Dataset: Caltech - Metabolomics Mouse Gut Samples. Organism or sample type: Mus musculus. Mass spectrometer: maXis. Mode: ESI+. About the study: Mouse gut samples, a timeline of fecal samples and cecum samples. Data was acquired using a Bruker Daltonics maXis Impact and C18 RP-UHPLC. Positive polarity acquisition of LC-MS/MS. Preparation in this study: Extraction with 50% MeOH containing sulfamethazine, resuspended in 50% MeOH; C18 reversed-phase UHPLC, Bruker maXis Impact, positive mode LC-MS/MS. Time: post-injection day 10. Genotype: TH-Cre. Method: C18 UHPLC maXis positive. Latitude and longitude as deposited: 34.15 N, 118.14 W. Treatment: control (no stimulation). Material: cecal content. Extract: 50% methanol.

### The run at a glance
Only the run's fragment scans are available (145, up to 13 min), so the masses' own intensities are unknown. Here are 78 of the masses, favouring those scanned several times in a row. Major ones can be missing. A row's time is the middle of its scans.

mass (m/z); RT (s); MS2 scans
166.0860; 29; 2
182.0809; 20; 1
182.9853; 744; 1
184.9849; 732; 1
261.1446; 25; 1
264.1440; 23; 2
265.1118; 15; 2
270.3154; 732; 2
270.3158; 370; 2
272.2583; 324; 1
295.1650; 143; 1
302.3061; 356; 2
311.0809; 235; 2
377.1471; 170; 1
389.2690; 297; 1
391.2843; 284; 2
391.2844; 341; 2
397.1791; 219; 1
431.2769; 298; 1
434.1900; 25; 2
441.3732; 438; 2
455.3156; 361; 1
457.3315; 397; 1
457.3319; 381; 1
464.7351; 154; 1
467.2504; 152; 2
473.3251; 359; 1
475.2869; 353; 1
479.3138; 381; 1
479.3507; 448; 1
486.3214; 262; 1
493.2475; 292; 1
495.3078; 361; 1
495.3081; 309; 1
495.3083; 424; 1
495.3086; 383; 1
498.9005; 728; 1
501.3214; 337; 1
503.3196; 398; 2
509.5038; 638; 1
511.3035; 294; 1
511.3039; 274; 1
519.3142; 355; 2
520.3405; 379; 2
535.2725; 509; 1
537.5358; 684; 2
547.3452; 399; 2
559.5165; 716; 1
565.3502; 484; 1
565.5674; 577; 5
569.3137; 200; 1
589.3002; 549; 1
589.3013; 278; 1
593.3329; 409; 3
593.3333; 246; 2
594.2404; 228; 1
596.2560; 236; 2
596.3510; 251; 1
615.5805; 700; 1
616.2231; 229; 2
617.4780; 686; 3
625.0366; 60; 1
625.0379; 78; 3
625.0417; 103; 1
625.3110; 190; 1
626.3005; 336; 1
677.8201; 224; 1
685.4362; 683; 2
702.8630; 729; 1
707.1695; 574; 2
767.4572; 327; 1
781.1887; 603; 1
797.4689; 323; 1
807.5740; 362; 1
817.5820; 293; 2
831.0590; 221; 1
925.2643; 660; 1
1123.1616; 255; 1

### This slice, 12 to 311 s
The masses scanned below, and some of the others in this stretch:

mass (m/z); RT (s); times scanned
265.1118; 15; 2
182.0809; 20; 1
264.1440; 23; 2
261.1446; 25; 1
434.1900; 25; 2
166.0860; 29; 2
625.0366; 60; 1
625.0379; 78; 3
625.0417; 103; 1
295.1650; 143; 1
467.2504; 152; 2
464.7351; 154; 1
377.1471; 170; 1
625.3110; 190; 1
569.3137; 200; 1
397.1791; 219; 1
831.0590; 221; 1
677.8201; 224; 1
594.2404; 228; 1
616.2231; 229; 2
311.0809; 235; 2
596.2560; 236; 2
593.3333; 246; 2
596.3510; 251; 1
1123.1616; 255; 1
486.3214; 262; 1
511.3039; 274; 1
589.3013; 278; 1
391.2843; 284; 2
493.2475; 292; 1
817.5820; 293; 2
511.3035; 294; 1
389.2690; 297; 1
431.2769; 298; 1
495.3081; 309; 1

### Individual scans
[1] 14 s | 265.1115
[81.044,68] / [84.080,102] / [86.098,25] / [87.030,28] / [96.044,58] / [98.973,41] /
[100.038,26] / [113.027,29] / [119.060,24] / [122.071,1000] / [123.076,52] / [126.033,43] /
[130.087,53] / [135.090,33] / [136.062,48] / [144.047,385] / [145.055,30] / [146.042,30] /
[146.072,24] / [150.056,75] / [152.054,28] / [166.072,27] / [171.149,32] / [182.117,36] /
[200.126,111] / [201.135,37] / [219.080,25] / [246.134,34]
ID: Composition C12H17N4OS+; not identified further. Estimated probability 0.99. Class: Diazines.
Peak formulas, by exact mass:
- 81.044: C4H5N2+
- 84.080: C5H10N+
- 96.044: C5H6NO+
- 122.071: C6H8N3+
- 144.047: C6H10NOS+

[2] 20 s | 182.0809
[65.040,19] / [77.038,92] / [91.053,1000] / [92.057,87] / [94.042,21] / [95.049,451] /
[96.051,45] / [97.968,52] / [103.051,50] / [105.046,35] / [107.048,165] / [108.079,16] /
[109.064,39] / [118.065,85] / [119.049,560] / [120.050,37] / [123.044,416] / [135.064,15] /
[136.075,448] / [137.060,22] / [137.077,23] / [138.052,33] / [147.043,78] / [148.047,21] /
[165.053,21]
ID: [M+H]+, C9H11NO3, O=C(O)C(N)Cc1ccc(O)cc1, Tyrosine [level 2]. Belongs to Organic acids and derivatives > Carboxylic acids and derivatives.
Peak formulas, by exact mass:
- 77.038: C6H5+ phenyl
- 91.053: C7H7+ benzyl/tropylium
- 95.049: C6H7O+ (*c1ccc(O)cc1)
- 107.048: C7H7O+ hydroxybenzyl
- 109.064: C7H9O+ (*Cc1ccc(O)cc1)
- 118.065: C8H8N+ loss of CH2O2 + H2O
- 119.049: C8H7O+ loss of CH5NO2
- 123.044: C7H7O2+ loss of C2H5NO
- 136.075: C8H10NO+ tyrosine immonium
- 137.060: C8H9O2+ loss of CH3NO
- 147.043: C9H7O2+ loss of H2O + NH3

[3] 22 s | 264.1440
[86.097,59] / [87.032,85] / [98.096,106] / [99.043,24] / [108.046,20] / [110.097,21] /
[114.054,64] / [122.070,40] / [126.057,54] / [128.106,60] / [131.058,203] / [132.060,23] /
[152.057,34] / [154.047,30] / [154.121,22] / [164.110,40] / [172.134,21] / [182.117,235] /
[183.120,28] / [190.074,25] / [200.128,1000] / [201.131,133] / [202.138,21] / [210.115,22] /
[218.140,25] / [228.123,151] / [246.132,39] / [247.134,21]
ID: C11H22NO6+; most likely C11H21NO6 as [M+H]+. No structure assigned. Estimated probability 0.98. Class: Carboxylic acids and derivatives.
Peak formulas, by exact mass:
- 86.097: C5H12N+
- 98.096: C6H12N+
- 114.054: C5H8NO2+
- 128.106: C7H14NO+
- 182.117: C10H16NO2+
- 200.128: C10H18NO3+ loss of CH2O2 + H2O
- 228.123: C11H18NO4+ loss of 2 H2O
Ranked candidates for C11H21NO6 [M+H]+:
- CC(C)CC(NCC(=O)C(O)C(O)CO)C(=O)O (19%)
- CC(C)CC(NCC1(O)OCC(O)C1O)C(=O)O (in silico) (16%)
- none of these (65%)

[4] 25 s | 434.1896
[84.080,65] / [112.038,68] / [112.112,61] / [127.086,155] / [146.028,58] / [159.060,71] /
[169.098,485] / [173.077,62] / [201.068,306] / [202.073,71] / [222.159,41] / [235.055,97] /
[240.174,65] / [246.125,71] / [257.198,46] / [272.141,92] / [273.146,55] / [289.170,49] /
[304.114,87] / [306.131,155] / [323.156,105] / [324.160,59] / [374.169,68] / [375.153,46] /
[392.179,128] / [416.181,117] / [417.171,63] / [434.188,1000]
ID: C17H32N5O4S2+; most likely C17H31N5O4S2 as [M+H]+. No structure assigned. Estimated probability 0.83.
Peak formulas, by exact mass:
- 84.080: C5H10N+
- 112.038: C5H6NO2+
- 112.112: C7H14N+
- 127.086: C6H11N2O+
- 169.098: C8H13N2O2+
- 201.068: C8H13N2O2S+
- 222.159: C12H20N3O+
- 272.141: C12H22N3O2S+
- 273.146: C13H25N2S2+
- 304.114: C12H22N3O2S2+
- 323.156: C12H27N4O2S2+
- 324.160: C15H24N4O2S+•
- 434.188: C17H32N5O4S2+ (precursor)

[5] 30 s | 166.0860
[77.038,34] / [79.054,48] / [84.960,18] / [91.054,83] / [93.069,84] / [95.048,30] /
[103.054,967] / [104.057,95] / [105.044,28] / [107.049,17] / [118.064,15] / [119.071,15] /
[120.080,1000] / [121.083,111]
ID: [M+H]+, C9H11NO2, NC(Cc1ccccc1)C(=O)O, Phenylalanine [level 2]. Belongs to Organic acids and derivatives > Carboxylic acids and derivatives.
Peak formulas, by exact mass:
- 79.054: C6H7+ (*c1ccccc1)
- 91.054: C7H7+ benzyl/tropylium
- 93.069: C7H9+ (*Cc1ccccc1)
- 103.054: C8H7+ loss of CH5NO2
- 120.080: C8H10N+ phenylalanine immonium

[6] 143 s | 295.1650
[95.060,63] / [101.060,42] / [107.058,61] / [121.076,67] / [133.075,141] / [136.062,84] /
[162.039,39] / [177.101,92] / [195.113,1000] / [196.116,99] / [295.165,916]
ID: Best ion formula, uncertain: C15H23N2O4+. Estimated probability 0.61.
Peak formulas, by exact mass:
- 95.060: C5H7N2+
- 101.060: C5H9O2+
- 121.076: C7H9N2+
- 133.075: C8H9N2+
- 177.101: C10H13N2O+
- 195.113: C10H15N2O2+
- 295.165: C15H23N2O4+ (precursor)

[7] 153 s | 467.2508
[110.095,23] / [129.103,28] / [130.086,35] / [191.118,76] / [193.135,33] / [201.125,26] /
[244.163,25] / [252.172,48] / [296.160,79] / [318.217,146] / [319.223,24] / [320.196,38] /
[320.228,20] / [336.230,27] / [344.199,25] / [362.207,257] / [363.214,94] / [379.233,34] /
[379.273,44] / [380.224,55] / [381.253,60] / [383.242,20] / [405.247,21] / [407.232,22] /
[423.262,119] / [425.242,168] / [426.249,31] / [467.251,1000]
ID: Best ion formula, uncertain: C22H35N4O7+. Estimated probability 0.58.
Peak formulas, by exact mass:
- 110.095: C7H12N+
- 129.103: C6H13N2O+
- 130.086: C6H12NO2+
- 201.125: C12H15N3+•
- 252.172: C15H24O3+•
- 296.160: C14H22N3O4+
- 318.217: C18H28N3O2+
- 320.196: C17H26N3O3+
- 336.230: C21H28N4+•
- 362.207: C19H28N3O4+
- 379.233: C19H31N4O4+ loss of C3H4O3
- 405.247: C21H33N4O4+ loss of CH2O3
- 467.251: C22H35N4O7+ (precursor)
Ranked candidates for C22H34N4O7 [M+H]+:
- CC(=O)NC(CCCCN=c1ccn(CCCCC(NC(C)=O)C(=O)O)c(C)c1O)C(=O)O (23%)
- none of these (77%)

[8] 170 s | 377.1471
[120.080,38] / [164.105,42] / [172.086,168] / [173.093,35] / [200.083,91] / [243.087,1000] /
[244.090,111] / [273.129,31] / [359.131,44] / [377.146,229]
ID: Riboflavin, Cc1cc2nc3c(=O)[nH]c(=O)nc-3n(CC(O)C(O)C(O)CO)c2cc1C; C17H20N4O6, [M+H]+. No standard was run. Estimated probability 0.94. Class: Pteridines and derivatives.
Peak formulas, by exact mass:
- 172.086: C10H10N3+
- 243.087: C12H11N4O2+ (*n1c2nc(=O)[nH]c(=O)c-2nc2cc(C)c(C)cc21)
- 377.146: C17H21N4O6+ (precursor)
Ranked candidates for C17H20N4O6 [M+H]+:
- Riboflavin, Cc1cc2nc3c(=O)[nH]c(=O)nc-3n(CC(O)C(O)C(O)CO)c2cc1C (94%)
- none of these (6%)

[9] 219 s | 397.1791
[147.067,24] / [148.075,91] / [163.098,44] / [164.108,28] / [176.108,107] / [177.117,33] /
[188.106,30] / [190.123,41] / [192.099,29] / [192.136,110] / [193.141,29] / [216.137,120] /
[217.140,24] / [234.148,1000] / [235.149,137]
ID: Best ion formula, uncertain: C19H29N2O5S+. Estimated probability 0.81. Class: Carboxylic acids and derivatives.
Peak formulas, by exact mass:
- 148.075: C9H10NO+
- 216.137: C14H18NO+
- 234.148: C14H20NO2+

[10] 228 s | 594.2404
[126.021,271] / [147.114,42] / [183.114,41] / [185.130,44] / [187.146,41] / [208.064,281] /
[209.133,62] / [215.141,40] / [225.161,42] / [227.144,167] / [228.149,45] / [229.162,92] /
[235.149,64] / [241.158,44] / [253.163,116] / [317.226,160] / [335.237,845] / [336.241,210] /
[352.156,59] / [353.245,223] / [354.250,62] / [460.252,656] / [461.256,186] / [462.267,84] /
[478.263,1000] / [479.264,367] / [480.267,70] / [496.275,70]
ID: C26H44NO10S2+; most likely C26H43NO10S2 as [M+H]+. No structure assigned. Estimated probability 0.86. Class: Steroids and steroid derivatives.
Peak formulas, by exact mass:
- 126.021: C2H8NO3S+
- 229.162: C13H25OS+
- 241.158: C17H21O+
- 253.163: C11H25O6+
- 317.226: C24H29+
- 335.237: C24H31O+
- 352.156: C18H26NO4S+
- 353.245: C24H33O2+
- 462.267: C22H40NO9+
Ranked candidates for C26H43NO10S2 [M+H]+:
- CC(CCC(=O)NCCS(=O)(=O)O)C1CCC2C3C(=O)CC4CC(OS(=O)(=O)O)CCC4(C)C3CC(O)C12C (in silico) (4%)
- CC(CCC(=O)NCCS(=O)(=O)O)C1CCC2C3C(OS(=O)(=O)O)CC4CC(=O)CCC4(C)C3CC(O)C12C (in silico) (3%)
- CC(CCC(=O)NCCS(=O)(=O)O)C1CCC2C3C(O)CC4CC(=O)CCC4(C)C3CC(OS(=O)(=O)O)C12C (in silico) (3%)
- none of these (90%)

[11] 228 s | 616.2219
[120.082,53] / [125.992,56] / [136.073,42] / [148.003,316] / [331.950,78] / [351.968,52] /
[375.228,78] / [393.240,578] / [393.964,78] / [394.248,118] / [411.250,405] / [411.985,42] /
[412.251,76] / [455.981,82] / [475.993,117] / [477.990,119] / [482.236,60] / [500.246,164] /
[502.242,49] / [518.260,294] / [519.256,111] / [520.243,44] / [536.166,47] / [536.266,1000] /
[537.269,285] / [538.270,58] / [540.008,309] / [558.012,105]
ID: Appears at about the same time as scan 10, and the two masses fit one molecule, C26H43NO10S2, as [M+H]+ there and [M+Na]+ here. So this ion is probably C26H43NNaO10S2+.
Peak formulas, by exact mass:
- 136.073: C6H11NNaO+
- 411.250: C24H36NaO4+
- 519.256: C26H40NaO9+ loss of H3NOS2
- 536.266: C26H43NNaO7S+ loss of SO3

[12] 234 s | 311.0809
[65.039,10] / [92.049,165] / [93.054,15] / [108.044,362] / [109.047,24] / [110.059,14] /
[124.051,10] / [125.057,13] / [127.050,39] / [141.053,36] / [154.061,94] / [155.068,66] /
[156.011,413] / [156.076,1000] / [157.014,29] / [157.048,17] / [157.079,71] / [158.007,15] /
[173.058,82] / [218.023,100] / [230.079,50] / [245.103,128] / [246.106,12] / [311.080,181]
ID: Likely Sulfadimethoxine, COc1cc(NS(=O)(=O)c2ccc(N)cc2)nc(OC)n1 (C12H14N4O4S, [M+H]+). Estimated probability 0.79. Class: Benzene and substituted derivatives.
Peak formulas, by exact mass:
- 92.049: C6H6N+ (*c1ccc(N)cc1)
- 108.044: C6H6NO+
- 154.061: C6H8N3O2+ (*Nc1cc(OC)nc(OC)n1)
- 156.011: C6H6NO2S+ (*S(=O)(=O)c1ccc(N)cc1)
- 156.076: C6H10N3O2+ (*Nc1cc(OC)nc(OC)n1)
- 218.023: C6H8N3O4S+ (*S(=O)(=O)Nc1cc(OC)nc(OC)n1)
- 245.103: C12H13N4O2+ loss of H2O2S
- 311.080: C12H15N4O4S+ (precursor)
Ranked candidates for C12H14N4O4S [M+H]+:
- Sulfadimethoxine, COc1cc(NS(=O)(=O)c2ccc(N)cc2)nc(OC)n1 (79%)
- sulphamoprine, COc1cc(OC)nc(NS(=O)(=O)c2ccc(N)cc2)n1 (9%)
- Sulfadoxine, COc1ncnc(NS(=O)(=O)c2ccc(N)cc2)c1OC (5%)
- none of these (7%)

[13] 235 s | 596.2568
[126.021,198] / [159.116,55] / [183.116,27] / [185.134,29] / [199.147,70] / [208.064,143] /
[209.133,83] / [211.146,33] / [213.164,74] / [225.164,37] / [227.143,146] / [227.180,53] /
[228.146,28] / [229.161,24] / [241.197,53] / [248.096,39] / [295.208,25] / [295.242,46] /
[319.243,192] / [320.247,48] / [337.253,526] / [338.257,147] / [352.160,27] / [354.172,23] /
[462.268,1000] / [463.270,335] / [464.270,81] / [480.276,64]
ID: Tentatively 3-Sulfocholyltaurine, CC(CCC(=O)NCCS(=O)(=O)O)C1CCC2C3C(O)CC4CC(OS(=O)(=O)O)CCC4(C)C3CC(O)C12C or a related isomer (C26H45NO10S2, [M+H]+). Estimated probability 0.53. Class: Steroids and steroid derivatives.
Peak formulas, by exact mass:
- 126.021: C2H8NO3S+
- 159.116: C12H15+
- 199.147: C15H19+
- 208.064: C7H14NO4S+
- 209.133: C16H17+
- 213.164: C16H21+
- 241.197: C15H29S+
- 295.242: C22H31+
- 319.243: C21H35S+
- 337.253: C24H33O+
Ranked candidates for C26H45NO10S2 [M+H]+:
- 3-Sulfocholyltaurine, CC(CCC(=O)NCCS(=O)(=O)O)C1CCC2C3C(O)CC4CC(OS(=O)(=O)O)CCC4(C)C3CC(O)C12C (40%)
- CC(CCC(=O)NCCS(=O)(=O)O)C1CCC2C3C(OS(=O)(=O)O)CC4CC(O)CCC4(C)C3CC(O)C12C (13%)
- CC(CCC(=O)NCCS(=O)(=O)O)C1CCC2C3C(OS(=O)(=O)O)C(O)C4CC(O)CCC4(C)C3CCC12C (6%)
- none of these (41%)

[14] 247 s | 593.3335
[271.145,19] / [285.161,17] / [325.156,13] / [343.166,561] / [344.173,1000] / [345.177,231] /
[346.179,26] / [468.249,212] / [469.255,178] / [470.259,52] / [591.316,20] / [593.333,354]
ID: C33H45N4O6+; most likely C33H44N4O6 as [M+H]+. No structure assigned. Estimated probability 0.74. Class: Tetrapyrroles and derivatives.
Peak formulas, by exact mass:
- 343.166: C22H21N3O+•
- 344.173: C22H22N3O+
- 593.333: C33H45N4O6+ (precursor)
Ranked candidates for C33H44N4O6 [M+H]+:
- CCC1=C(C)C(Cc2[nH]c(C=C3N=C(CC4NC(=O)C(C)C4CC)C(C)=C3CCC(=O)O)c(CCC(=O)O)c2C)NC1=O (in silico) (16%)
- none of these (84%)

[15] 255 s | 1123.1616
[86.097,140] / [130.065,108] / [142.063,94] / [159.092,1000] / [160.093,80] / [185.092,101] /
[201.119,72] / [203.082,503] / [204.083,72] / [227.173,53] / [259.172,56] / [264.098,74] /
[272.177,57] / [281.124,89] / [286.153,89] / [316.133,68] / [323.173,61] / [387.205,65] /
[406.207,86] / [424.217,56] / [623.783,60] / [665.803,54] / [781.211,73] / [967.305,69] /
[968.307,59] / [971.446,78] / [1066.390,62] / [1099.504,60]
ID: By mass alone: 159.092 C10H11N2+, 130.065 C9H8N+, 86.097 C5H12N+.

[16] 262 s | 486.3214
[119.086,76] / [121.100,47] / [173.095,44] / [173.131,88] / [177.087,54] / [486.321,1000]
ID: Composition C29H44NO5+; not identified further. Estimated probability 0.92.
Peak formulas, by exact mass:
- 119.086: C9H11+
- 121.100: C9H13+
- 173.095: C12H13O+
- 173.131: C13H17+
- 486.321: C29H44NO5+ (precursor)

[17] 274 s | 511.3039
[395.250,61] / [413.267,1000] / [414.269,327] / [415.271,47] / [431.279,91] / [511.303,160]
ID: Best ion formula, uncertain: C29H44NaO6+. Another ion of the same compound would help confirm this. Estimated probability 0.81.
Peak formulas, by exact mass:
- 413.267: C26H37O4+ loss of C3H7NaO2
- 431.279: C26H39O5+ loss of C3H5NaO
- 511.303: C29H44NaO6+ (precursor)

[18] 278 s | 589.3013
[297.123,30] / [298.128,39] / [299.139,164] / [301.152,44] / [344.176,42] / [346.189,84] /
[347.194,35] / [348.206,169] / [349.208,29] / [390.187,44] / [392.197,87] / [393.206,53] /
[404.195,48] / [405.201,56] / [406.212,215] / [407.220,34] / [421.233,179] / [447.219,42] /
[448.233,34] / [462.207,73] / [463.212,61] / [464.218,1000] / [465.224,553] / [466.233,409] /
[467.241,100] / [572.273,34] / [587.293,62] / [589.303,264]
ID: C33H41N4O6+; most likely C33H40N4O6 as [M+H]+. No structure assigned. Estimated probability 0.86. Class: Tetrapyrroles and derivatives.
Peak formulas, by exact mass:
- 299.139: C17H19N2O3+
- 301.152: C17H21N2O3+
- 346.189: C22H24N3O+
- 348.206: C22H26N3O+
- 404.195: C24H26N3O3+
- 405.201: C21H29N2O6+
- 406.212: C24H28N3O3+
- 421.233: C22H33N2O6+
- 463.212: C28H31O6+
- 466.233: C26H32N3O5+
- 589.303: C33H41N4O6+ (precursor)
Ranked candidates for C33H40N4O6 [M+H]+:
- CC=C1C(=CC2=NC(=Cc3[nH]c(CC4NC(=O)C(CC)=C4C)c(C)c3CCC(=O)O)C(CCC(=O)O)=C2C)NC(=O)C1C (in silico) (13%)
- none of these (87%)

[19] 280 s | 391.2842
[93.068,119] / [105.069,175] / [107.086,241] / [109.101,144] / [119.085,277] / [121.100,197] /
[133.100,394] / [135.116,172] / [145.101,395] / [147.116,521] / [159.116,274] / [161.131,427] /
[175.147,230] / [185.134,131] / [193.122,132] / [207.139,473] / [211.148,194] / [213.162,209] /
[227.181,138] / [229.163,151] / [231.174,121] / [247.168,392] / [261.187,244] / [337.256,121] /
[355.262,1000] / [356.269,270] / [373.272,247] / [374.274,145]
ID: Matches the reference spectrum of cholic acid. Formula C24H40O5, ion [M+H-H2O]+, structure CC(CCC(=O)O)C1CCC2C3C(O)CC4CC(O)CCC4(C)C3CC(O)C12C. The isomer 1,3,12-Trihydroxycholan-24-oic acid (CC(CCC(=O)O)C1CCC2C3CCC4CC(O)CC(O)C4(C)C3CC(O)C12C) fits about as well. Compound class: Steroids and steroid derivatives.
Peak formulas, by exact mass:
- 105.069: C8H9+
- 107.086: C8H11+
- 109.101: C8H13+
- 119.085: C9H11+
- 121.100: C9H13+
- 133.100: C10H13+
- 135.116: C10H15+
- 145.101: C11H13+
- 147.116: C11H15+
- 159.116: C12H15+
- 161.131: C12H17+
- 175.147: C13H19+
- 193.122: C12H17O2+
- 211.148: C16H19+
- 213.162: C16H21+
- 231.174: C16H23O+
- 247.168: C16H23O2+
- 355.262: C24H35O2+ loss of 2 H2O
- 356.269: C24H36O2+•
- 373.272: C24H37O3+ loss of H2O

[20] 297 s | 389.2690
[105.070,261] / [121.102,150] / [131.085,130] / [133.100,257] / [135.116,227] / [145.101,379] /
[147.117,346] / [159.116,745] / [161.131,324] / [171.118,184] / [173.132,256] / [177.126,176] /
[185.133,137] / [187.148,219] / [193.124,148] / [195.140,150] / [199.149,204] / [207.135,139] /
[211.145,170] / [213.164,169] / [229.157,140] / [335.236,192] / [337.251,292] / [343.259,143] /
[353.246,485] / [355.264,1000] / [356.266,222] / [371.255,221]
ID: Composition C24H37O4+; not identified further. Estimated probability 1.00. Class: Steroids and steroid derivatives.
Peak formulas, by exact mass:
- 105.070: C8H9+
- 131.085: C10H11+
- 133.100: C10H13+
- 135.116: C10H15+
- 145.101: C11H13+
- 147.117: C11H15+
- 159.116: C12H15+
- 161.131: C12H17+
- 173.132: C13H17+
- 177.126: C12H17O+
- 185.133: C14H17+
- 187.148: C14H19+
- 229.157: C16H21O+
- 335.236: C24H31O+ loss of 3 H2O
- 353.246: C24H33O2+ loss of 2 H2O
- 371.255: C24H35O3+ loss of H2O
Ranked candidates for C24H36O4 [M+H]+:
- 3,7-Diketocholanic acid, CC(CCC(=O)O)C1CCC2C3C(=O)CC4CC(=O)CCC4(C)C3CCC12C (7%)
- 3,6-Diketocholanic acid, CC(CCC(=O)O)C1CCC2C3CC(=O)C4CC(=O)CCC4(C)C3CCC12C (4%)
- none of these (89%)

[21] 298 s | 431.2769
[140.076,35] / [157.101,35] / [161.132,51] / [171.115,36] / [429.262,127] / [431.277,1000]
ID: Best ion formula, uncertain: C24H40NaO5+.

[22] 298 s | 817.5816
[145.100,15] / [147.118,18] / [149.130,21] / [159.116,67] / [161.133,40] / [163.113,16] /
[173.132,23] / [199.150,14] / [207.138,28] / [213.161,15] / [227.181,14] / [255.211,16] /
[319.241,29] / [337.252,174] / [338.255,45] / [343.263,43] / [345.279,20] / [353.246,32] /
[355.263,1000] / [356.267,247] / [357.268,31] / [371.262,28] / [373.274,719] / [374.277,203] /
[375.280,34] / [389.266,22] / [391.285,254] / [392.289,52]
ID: Composition C48H81O10+; not identified further. Estimated probability 1.00. Class: Steroids and steroid derivatives.
Peak formulas, by exact mass:
- 159.116: C12H15+
- 161.133: C12H17+
- 337.252: C24H33O+
- 343.263: C23H35O2+
- 355.263: C24H35O2+
- 373.274: C24H37O3+
- 391.285: C24H39O4+

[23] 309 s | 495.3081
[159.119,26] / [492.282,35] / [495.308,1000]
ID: Composition C29H44NaO5+; not identified further. Another ion of the same compound would help confirm this.

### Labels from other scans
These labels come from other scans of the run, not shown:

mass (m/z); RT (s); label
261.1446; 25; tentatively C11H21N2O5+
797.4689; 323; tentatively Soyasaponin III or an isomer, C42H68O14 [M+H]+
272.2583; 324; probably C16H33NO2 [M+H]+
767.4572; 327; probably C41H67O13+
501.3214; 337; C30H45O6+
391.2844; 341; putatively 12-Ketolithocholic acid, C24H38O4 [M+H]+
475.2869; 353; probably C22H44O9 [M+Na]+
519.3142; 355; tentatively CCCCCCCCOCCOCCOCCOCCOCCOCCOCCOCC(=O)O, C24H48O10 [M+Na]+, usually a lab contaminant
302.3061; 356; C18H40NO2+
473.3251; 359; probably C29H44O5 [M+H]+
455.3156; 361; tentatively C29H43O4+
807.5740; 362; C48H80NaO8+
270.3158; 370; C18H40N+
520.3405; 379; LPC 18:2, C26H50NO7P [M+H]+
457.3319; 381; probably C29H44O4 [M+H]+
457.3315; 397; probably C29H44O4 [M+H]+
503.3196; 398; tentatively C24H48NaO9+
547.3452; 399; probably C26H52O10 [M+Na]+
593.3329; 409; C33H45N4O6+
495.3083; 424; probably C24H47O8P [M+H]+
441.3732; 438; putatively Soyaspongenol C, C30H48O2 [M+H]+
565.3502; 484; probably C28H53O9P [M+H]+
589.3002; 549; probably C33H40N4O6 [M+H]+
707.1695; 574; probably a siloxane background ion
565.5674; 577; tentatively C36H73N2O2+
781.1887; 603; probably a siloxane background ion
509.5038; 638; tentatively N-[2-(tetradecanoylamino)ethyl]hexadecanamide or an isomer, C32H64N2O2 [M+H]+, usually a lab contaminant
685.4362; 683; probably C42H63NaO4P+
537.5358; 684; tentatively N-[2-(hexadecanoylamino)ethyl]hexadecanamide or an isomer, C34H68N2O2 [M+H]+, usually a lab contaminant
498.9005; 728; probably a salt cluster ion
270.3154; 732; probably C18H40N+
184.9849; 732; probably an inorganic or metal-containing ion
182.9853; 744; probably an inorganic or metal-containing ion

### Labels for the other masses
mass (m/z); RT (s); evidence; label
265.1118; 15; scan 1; C12H17N4OS+
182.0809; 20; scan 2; putatively Tyrosine, C9H11NO3 [M+H]+
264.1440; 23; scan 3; probably C11H21NO6 [M+H]+
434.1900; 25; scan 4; probably C17H31N5O4S2 [M+H]+
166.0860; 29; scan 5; putatively Phenylalanine, C9H11NO2 [M+H]+
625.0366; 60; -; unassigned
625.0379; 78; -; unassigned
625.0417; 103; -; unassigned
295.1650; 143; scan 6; tentatively C15H23N2O4+
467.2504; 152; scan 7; tentatively C22H35N4O7+
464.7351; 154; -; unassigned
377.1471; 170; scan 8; Riboflavin, C17H20N4O6 [M+H]+
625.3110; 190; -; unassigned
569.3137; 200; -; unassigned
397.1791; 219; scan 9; tentatively C19H29N2O5S+
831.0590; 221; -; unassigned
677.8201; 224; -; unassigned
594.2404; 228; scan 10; probably C26H43NO10S2 [M+H]+
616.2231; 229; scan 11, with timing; probably [M+Na]+ of the molecule that gives 594.2404 (C26H43NO10S2)
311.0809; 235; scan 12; likely Sulfadimethoxine, C12H14N4O4S [M+H]+, often an added standard
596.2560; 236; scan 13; tentatively 3-Sulfocholyltaurine or an isomer, C26H45NO10S2 [M+H]+
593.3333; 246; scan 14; probably C33H44N4O6 [M+H]+
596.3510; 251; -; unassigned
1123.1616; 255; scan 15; unassigned
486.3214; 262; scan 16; C29H44NO5+
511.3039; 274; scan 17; tentatively C29H44NaO6+
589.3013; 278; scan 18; probably C33H40N4O6 [M+H]+
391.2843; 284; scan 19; putatively cholic acid or an isomer, C24H40O5 [M+H-H2O]+
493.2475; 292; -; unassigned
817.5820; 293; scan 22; C48H81O10+
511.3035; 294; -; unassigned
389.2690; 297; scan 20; C24H37O4+
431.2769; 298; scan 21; tentatively C24H40NaO5+
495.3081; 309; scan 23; probably C29H44NaO5+
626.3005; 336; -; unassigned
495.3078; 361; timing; probably [M+Na]+ of the molecule that gives 473.3251 (C29H44O5)
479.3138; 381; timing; probably [M+Na]+ of the molecule that gives 457.3319 (C29H44O4)
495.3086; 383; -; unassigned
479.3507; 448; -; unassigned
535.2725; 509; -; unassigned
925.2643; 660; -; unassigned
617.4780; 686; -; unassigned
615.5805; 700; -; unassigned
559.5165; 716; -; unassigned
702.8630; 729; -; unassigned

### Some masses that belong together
- At 228 s, 2 masses probably come from one molecule, C26H43NO10S2: 594.2404 [M+H]+ and 616.2231 [M+Na]+.
- At 359 s, 2 masses probably come from one molecule, C29H44O5: 473.3251 [M+H]+ and 495.3078 [M+Na]+.
- At 381 s, 2 masses probably come from one molecule, C29H44O4: 457.3319 [M+H]+ and 479.3138 [M+Na]+.